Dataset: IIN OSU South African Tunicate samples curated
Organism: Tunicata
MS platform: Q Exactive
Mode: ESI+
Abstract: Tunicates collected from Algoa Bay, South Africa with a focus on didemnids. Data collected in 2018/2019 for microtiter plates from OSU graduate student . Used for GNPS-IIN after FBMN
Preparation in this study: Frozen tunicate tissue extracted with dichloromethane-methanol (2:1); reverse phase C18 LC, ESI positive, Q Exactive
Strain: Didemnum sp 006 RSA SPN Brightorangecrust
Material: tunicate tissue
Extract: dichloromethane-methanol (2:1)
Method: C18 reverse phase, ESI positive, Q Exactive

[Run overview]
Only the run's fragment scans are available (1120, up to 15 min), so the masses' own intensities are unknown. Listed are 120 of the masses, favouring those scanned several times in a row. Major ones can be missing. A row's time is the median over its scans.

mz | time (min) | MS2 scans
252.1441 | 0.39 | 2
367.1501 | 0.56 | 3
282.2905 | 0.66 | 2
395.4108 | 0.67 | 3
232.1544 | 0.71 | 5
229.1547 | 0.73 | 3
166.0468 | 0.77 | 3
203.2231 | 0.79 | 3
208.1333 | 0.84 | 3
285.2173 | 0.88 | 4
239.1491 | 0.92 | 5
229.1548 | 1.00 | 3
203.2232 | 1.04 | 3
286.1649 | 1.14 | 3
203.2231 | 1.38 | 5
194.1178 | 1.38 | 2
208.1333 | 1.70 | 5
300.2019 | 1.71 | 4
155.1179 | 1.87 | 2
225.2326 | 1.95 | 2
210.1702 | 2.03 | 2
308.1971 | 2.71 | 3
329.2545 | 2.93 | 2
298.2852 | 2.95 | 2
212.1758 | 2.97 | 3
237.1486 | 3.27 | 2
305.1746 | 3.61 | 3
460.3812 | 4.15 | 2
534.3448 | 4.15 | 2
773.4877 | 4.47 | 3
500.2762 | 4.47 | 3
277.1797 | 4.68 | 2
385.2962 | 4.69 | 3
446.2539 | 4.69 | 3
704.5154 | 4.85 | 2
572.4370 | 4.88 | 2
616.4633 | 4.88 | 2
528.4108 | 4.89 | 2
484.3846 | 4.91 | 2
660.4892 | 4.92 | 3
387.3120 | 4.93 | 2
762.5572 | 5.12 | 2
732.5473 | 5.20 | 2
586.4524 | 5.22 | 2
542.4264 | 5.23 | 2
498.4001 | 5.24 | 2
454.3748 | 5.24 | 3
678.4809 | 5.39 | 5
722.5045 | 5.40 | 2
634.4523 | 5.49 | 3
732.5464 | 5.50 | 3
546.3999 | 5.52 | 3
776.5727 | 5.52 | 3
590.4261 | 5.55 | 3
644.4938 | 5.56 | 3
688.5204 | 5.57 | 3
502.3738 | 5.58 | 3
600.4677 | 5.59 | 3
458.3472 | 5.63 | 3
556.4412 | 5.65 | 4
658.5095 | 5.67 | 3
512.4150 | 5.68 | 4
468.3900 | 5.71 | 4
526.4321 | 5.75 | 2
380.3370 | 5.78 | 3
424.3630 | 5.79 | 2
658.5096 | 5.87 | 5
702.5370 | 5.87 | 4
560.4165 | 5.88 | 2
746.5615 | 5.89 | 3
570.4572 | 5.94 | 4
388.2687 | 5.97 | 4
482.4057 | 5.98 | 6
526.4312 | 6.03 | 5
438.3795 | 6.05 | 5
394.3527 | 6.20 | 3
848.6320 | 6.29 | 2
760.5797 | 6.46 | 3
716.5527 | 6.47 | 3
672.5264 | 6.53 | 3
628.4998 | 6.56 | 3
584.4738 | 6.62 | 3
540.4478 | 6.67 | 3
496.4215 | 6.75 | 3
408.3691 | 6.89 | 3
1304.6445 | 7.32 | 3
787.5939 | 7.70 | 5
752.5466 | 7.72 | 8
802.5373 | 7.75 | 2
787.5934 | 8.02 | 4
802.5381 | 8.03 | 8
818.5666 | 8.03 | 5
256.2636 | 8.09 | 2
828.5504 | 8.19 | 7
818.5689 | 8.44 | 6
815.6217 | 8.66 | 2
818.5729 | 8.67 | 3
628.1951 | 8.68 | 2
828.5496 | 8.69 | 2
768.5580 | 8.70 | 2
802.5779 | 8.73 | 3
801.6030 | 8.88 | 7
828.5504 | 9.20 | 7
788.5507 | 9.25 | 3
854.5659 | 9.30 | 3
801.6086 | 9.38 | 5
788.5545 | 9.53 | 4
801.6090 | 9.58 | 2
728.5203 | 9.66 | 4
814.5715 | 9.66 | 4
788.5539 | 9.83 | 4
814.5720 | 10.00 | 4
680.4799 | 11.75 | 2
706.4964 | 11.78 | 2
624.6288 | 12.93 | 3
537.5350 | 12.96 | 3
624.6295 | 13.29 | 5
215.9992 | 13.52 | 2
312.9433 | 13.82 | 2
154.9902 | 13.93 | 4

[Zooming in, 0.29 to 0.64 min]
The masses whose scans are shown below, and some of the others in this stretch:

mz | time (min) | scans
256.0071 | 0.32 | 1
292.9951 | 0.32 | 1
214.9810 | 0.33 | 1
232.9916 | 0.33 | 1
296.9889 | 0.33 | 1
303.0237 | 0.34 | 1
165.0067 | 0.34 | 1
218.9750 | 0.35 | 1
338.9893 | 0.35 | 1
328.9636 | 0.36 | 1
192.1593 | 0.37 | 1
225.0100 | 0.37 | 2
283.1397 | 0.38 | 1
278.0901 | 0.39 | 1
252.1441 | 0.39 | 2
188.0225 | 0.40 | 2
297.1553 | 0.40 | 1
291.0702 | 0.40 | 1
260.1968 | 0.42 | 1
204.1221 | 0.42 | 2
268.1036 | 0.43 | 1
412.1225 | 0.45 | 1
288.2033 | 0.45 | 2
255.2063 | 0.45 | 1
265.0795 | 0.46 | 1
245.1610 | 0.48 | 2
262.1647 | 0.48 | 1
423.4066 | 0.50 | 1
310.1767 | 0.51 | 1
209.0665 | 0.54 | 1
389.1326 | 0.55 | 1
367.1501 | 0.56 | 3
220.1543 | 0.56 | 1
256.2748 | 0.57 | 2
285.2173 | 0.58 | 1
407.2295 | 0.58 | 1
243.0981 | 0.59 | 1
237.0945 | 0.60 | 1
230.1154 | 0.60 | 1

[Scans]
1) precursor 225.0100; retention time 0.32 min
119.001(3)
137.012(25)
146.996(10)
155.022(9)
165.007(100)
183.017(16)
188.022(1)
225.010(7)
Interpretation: Ion formula probably C7H10KN2O2S+. Estimated probability 0.85.
Assigned peaks: m/z 137.012 C4H6KN2O+ (loss of C3H4OS); m/z 146.996 C5H4KN2O+ (loss of C2H6OS); m/z 155.022 C4H8KN2O2+ (loss of C3H2S); m/z 165.007 C5H6KN2O2+ (loss of C2H4S); m/z 225.010 C7H10KN2O2S+ (precursor)

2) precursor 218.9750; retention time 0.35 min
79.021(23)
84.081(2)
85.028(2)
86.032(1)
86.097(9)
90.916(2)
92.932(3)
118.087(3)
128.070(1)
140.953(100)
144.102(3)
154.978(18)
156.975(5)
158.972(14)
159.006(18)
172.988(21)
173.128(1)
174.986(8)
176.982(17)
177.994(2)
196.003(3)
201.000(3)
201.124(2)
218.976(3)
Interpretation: Reads as inorganic or metal-containing ion. A better scan would help confirm this. Estimated probability 0.78.

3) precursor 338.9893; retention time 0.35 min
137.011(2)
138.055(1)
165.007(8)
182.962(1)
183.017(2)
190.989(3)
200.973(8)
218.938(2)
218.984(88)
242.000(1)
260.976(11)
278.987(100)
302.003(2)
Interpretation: Reads as inorganic or metal-containing ion. Estimated probability 0.80.

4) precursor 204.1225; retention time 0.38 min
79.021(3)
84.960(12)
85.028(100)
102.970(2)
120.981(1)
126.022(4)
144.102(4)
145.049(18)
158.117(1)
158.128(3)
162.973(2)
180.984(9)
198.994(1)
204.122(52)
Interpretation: Composition C9H18NO4+; not identified further. Estimated probability 1.00.
Assigned peaks: m/z 85.028 C4H5O2+; m/z 145.049 C6H9O4+ (loss of C3H9N); m/z 204.122 C9H18NO4+ (precursor)

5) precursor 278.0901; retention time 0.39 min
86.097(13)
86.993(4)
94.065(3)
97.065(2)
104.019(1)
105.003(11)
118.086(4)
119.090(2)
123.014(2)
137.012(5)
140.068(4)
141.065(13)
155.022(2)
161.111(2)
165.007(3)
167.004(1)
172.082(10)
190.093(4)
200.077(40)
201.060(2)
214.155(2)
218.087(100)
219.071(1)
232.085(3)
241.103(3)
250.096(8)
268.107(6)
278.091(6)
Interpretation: Low-mass fragments fit 141.065 C6H9N2O2+, 86.097 C5H12N+.

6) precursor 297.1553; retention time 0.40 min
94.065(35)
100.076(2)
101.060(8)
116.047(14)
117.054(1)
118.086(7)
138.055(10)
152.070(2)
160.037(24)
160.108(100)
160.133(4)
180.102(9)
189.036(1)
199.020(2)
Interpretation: Low-mass fragments fit 118.086 C5H12NO2+, 94.065 C6H8N+. Candidate ion formulas, none certain: C13H21N4O4+, score 0.37.

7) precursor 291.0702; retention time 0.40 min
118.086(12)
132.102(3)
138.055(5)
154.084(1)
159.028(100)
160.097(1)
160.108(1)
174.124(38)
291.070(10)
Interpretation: Likely formula C10H12N4O5 ([M+Na]+, ion C10H12N4NaO5+). Another ion of the same compound would help confirm this. Estimated probability 0.75.
Assigned peaks: m/z 138.055 C7H8NO2+; m/z 159.028 C5H4N4NaO+; m/z 291.070 C10H12N4NaO5+ (precursor)

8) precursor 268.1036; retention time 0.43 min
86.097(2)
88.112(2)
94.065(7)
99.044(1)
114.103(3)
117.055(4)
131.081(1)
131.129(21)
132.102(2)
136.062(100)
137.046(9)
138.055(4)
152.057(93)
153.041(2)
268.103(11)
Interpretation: [M+H]+ of C10H13N5O4; probably Adenosine, Nc1ncnc2c1ncn2C1OC(CO)C(O)C1O or a near isomer. Estimated probability 0.81.
Assigned peaks: m/z 94.065 C6H8N+; m/z 136.062 C5H6N5+; m/z 137.046 C5H5N4O+; m/z 152.057 C5H6N5O+; m/z 268.103 C10H14N5O4+ (precursor)
Possible structures for C10H13N5O4 [M+H]+ (probability): Adenosine, Nc1ncnc2c1ncn2C1OC(CO)C(O)C1O, p=0.40; none of these, p=0.60

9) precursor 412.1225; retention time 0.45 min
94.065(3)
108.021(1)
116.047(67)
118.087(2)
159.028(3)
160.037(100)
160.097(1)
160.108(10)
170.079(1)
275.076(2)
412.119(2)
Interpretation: Not annotated.

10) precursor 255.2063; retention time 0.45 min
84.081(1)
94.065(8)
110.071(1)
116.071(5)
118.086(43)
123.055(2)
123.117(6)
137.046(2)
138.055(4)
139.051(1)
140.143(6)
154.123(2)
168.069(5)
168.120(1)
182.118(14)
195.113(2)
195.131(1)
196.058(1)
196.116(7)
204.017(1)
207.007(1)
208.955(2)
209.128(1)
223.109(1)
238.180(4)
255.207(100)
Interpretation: Composition C14H27N2O2+; not identified further. A better scan would help confirm this. Estimated probability 0.93.
Assigned peaks: m/z 94.065 C6H8N+; m/z 116.071 C5H10NO2+; m/z 118.086 C5H12NO2+; m/z 123.055 C6H7N2O+; m/z 123.117 C9H15+; m/z 138.055 C7H8NO2+; m/z 140.143 C9H18N+; m/z 154.123 C9H16NO+; m/z 182.118 C10H16NO2+ (loss of C4H11N); m/z 238.180 C14H24NO2+ (loss of NH3); m/z 255.207 C14H27N2O2+ (precursor)

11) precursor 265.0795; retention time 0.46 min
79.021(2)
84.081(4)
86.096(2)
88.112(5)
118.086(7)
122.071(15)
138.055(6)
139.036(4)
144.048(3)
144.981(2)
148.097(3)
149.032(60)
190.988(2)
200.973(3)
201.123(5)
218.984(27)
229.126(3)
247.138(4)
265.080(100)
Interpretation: [M+Na]+ of C10H14N2O5; best candidate, uncertain: Thymidine, Cc1cn(C2CC(O)C(CO)O2)c(=O)[nH]c1=O. Estimated probability 0.54. Likely class: Pyrimidine nucleosides.
Assigned peaks: m/z 84.081 C5H10N+; m/z 118.086 C5H12NO2+; m/z 138.055 C7H8NO2+; m/z 139.036 C5H8NaO3+; m/z 149.032 C5H6N2NaO2+; m/z 265.080 C10H14N2NaO5+ (precursor)
Possible structures for C10H14N2O5 [M+Na]+ (probability): Thymidine, Cc1cn(C2CC(O)C(CO)O2)c(=O)[nH]c1=O, p=0.54; Cc1cn(C2OCC(O)C2CO)c(=O)nc1O, p=0.04; none of these, p=0.42

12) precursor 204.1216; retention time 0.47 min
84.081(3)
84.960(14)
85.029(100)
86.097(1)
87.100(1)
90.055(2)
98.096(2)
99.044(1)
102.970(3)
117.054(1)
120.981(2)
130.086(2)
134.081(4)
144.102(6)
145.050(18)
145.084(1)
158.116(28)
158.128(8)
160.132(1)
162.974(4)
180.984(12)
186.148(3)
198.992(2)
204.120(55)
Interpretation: Precursor loses CH2O2 to 158.116. Low-mass fragments fit 158.128 C7H16N3O+, 144.102 C7H14NO2+, 85.029 C4H5O2+.

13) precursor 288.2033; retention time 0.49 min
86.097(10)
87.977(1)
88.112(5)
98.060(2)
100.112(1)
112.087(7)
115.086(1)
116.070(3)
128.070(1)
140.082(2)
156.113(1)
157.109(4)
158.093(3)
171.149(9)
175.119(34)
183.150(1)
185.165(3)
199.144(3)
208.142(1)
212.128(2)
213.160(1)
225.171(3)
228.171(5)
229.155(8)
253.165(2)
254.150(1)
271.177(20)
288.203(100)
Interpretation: Likely formula C12H25N5O3 ([M+H]+, ion C12H26N5O3+). Estimated probability 0.96. Likely class: Carboxylic acids and derivatives.
Assigned peaks: m/z 86.097 C5H12N+; m/z 88.112 C5H14N+; m/z 98.060 C5H8NO+; m/z 112.087 C5H10N3+; m/z 116.070 C5H10NO2+; m/z 140.082 C6H10N3O+; m/z 156.113 C7H14N3O+; m/z 157.109 C6H13N4O+; m/z 158.093 C6H12N3O2+; m/z 171.149 C9H19N2O+; m/z 175.119 C6H15N4O2+; m/z 185.165 C10H21N2O+; m/z 199.144 C10H19N2O2+ (loss of C2H7N3O); m/z 225.171 C11H21N4O+ (loss of CH5NO2); m/z 228.171 C11H22N3O2+ (loss of CH4N2O); m/z 229.155 C11H21N2O3+ (loss of CH5N3); m/z 253.165 C12H21N4O2+ (loss of H2O + NH3); m/z 271.177 C12H23N4O3+ (loss of NH3); m/z 288.203 C12H26N5O3+ (precursor)
Possible structures for C12H25N5O3 [M+H]+ (probability): LR dipeptide, CC(C)CC(N)C(=O)NC(CCCN=C(N)N)C(=O)O, p=0.24; isoleucylarginine, CCC(C)C(N)C(=O)NC(CCCN=C(N)N)C(=O)O, p=0.13; none of these, p=0.63

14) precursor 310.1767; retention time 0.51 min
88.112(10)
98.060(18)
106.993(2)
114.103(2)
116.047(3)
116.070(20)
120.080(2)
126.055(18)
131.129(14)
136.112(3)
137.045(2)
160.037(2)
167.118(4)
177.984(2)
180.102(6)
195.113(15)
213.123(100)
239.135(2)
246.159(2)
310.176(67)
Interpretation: [M+H]+ of C15H23N3O4; probably Pro-Pro-Pro, O=C(O)C1CCCN1C(=O)C1CCCN1C(=O)C1CCCN1 or a near isomer. Estimated probability 0.74. Likely class: Polypeptides.
Assigned peaks: m/z 88.112 C5H14N+; m/z 98.060 C5H8NO+; m/z 116.070 C5H10NO2+; m/z 126.055 C6H8NO2+; m/z 180.102 C10H14NO2+; m/z 195.113 C10H15N2O2+; m/z 213.123 C10H17N2O3+ (loss of C5H7NO); m/z 310.176 C15H24N3O4+ (precursor)

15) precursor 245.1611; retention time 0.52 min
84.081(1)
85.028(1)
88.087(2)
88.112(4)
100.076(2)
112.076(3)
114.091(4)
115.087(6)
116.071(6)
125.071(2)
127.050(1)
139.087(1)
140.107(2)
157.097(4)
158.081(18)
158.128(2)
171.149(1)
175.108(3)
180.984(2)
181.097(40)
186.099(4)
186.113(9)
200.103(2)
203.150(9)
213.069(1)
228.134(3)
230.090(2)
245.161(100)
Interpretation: Likely formula C10H20N4O3 ([M+H]+, ion C10H21N4O3+). Estimated probability 0.91. Likely class: Carboxylic acids and derivatives.
Assigned peaks: m/z 88.087 C3H10N3+; m/z 88.112 C5H14N+; m/z 112.076 C6H10NO+; m/z 114.091 C6H12NO+; m/z 115.087 C5H11N2O+; m/z 116.071 C5H10NO2+; m/z 125.071 C6H9N2O+; m/z 140.107 C8H14NO+; m/z 157.097 C7H13N2O2+ (loss of C3H8N2O); m/z 158.081 C7H12NO3+ (loss of C3H9N3); m/z 158.128 C7H16N3O+ (loss of C3H5NO2); m/z 175.108 C7H15N2O3+ (loss of C3H6N2); m/z 181.097 C9H13N2O2+; m/z 186.113 C9H16NO3+ (loss of CH5N3); m/z 200.103 C8H14N3O3+ (loss of C2H7N); m/z 203.150 C8H19N4O2+ (loss of C2H2O); m/z 228.134 C10H18N3O3+ (loss of NH3); m/z 245.161 C10H21N4O3+ (precursor)
Possible structures for C10H20N4O3 [M+H]+ (probability): CC(=O)NC(CCCNC(=N)N(C)C)C(=O)O (in silico), p=0.11; CCNC(N)=NCCCC(NC(C)=O)C(=O)O, p=0.07; CN=C(NC)NCCCC(NC(C)=O)C(=O)O (in silico), p=0.04; none of these, p=0.78

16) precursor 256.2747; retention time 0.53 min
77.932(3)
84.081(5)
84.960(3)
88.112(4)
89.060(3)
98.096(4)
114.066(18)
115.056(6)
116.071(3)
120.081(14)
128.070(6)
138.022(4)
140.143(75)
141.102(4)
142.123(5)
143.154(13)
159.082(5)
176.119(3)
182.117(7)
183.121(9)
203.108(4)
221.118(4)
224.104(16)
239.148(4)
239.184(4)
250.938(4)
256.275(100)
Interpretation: Ion formula probably C15H34N3+. Estimated probability 0.59.
Assigned peaks: m/z 84.081 C5H10N+; m/z 88.112 C5H14N+; m/z 98.096 C6H12N+; m/z 140.143 C9H18N+; m/z 143.154 C8H19N2+; m/z 256.275 C15H34N3+ (precursor)

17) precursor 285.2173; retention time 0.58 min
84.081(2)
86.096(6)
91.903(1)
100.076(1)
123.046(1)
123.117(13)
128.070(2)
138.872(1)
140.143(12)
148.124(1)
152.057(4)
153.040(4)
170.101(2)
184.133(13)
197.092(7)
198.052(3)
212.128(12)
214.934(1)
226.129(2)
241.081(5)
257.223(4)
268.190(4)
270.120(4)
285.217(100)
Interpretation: Ion formula probably C15H29N2O3+. Estimated probability 0.81.
Assigned peaks: m/z 84.081 C5H10N+; m/z 86.096 C5H12N+; m/z 100.076 C5H10NO+; m/z 123.117 C9H15+; m/z 128.070 C6H10NO2+; m/z 140.143 C9H18N+; m/z 184.133 C10H18NO2+; m/z 212.128 C11H18NO3+ (loss of C4H11N); m/z 257.223 C14H29N2O2+ (loss of CO); m/z 268.190 C15H26NO3+ (loss of NH3); m/z 285.217 C15H29N2O3+ (precursor)

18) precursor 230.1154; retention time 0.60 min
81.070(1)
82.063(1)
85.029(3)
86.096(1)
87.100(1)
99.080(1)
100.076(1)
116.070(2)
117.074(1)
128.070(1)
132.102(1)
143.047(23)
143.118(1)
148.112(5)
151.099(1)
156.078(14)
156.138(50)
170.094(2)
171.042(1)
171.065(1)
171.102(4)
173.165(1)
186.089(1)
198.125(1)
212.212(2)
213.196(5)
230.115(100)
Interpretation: Composition C12H17NNaO2+; not identified further. Another ion of the same compound would help confirm this.

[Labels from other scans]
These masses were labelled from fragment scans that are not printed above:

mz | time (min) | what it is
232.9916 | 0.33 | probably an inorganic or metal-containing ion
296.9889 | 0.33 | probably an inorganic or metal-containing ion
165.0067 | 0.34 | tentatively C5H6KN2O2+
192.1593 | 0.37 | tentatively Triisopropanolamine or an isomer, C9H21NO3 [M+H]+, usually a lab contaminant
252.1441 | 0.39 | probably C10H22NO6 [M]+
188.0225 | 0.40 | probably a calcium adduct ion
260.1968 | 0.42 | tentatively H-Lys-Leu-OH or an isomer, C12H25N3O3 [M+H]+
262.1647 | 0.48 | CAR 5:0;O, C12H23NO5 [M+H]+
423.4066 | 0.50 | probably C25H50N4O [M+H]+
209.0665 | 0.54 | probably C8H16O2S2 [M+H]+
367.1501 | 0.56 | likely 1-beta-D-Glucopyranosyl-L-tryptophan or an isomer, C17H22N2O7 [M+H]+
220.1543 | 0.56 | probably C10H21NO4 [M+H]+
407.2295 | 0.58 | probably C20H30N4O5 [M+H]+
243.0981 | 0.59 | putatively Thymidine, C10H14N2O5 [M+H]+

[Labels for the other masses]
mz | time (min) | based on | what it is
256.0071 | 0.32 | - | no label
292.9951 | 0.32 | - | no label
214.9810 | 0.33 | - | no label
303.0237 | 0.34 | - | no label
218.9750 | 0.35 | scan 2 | probably an inorganic or metal-containing ion
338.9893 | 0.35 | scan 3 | probably an inorganic or metal-containing ion
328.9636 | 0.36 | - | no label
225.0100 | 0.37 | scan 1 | tentatively C7H10KN2O2S+
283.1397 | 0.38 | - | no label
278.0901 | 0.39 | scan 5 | no label
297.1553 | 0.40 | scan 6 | no label
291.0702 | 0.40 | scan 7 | probably C10H12N4O5 [M+Na]+
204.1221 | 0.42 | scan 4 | C9H18NO4+
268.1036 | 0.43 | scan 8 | likely Adenosine or an isomer, C10H13N5O4 [M+H]+
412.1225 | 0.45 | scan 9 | no label
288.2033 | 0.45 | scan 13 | probably C12H25N5O3 [M+H]+
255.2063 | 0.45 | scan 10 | probably C14H27N2O2+
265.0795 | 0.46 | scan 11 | tentatively Thymidine, C10H14N2O5 [M+Na]+
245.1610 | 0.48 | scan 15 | probably C10H20N4O3 [M+H]+
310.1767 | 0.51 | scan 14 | likely Pro-Pro-Pro or an isomer, C15H23N3O4 [M+H]+
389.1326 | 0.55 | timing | probably [M+Na]+ of the molecule that gives 367.1501 (likely 1-beta-D-Glucopyranosyl-L-tryptophan or an isomer)
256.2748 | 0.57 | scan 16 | tentatively C15H34N3+
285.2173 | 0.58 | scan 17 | tentatively C15H29N2O3+
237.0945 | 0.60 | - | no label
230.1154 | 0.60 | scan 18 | probably C12H17NNaO2+

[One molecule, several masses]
- At 0.56 min, 2 masses probably come from one molecule, likely 1-beta-D-Glucopyranosyl-L-tryptophan or an isomer (C17H22N2O7): 367.1501 [M+H]+ and 389.1326 [M+Na]+.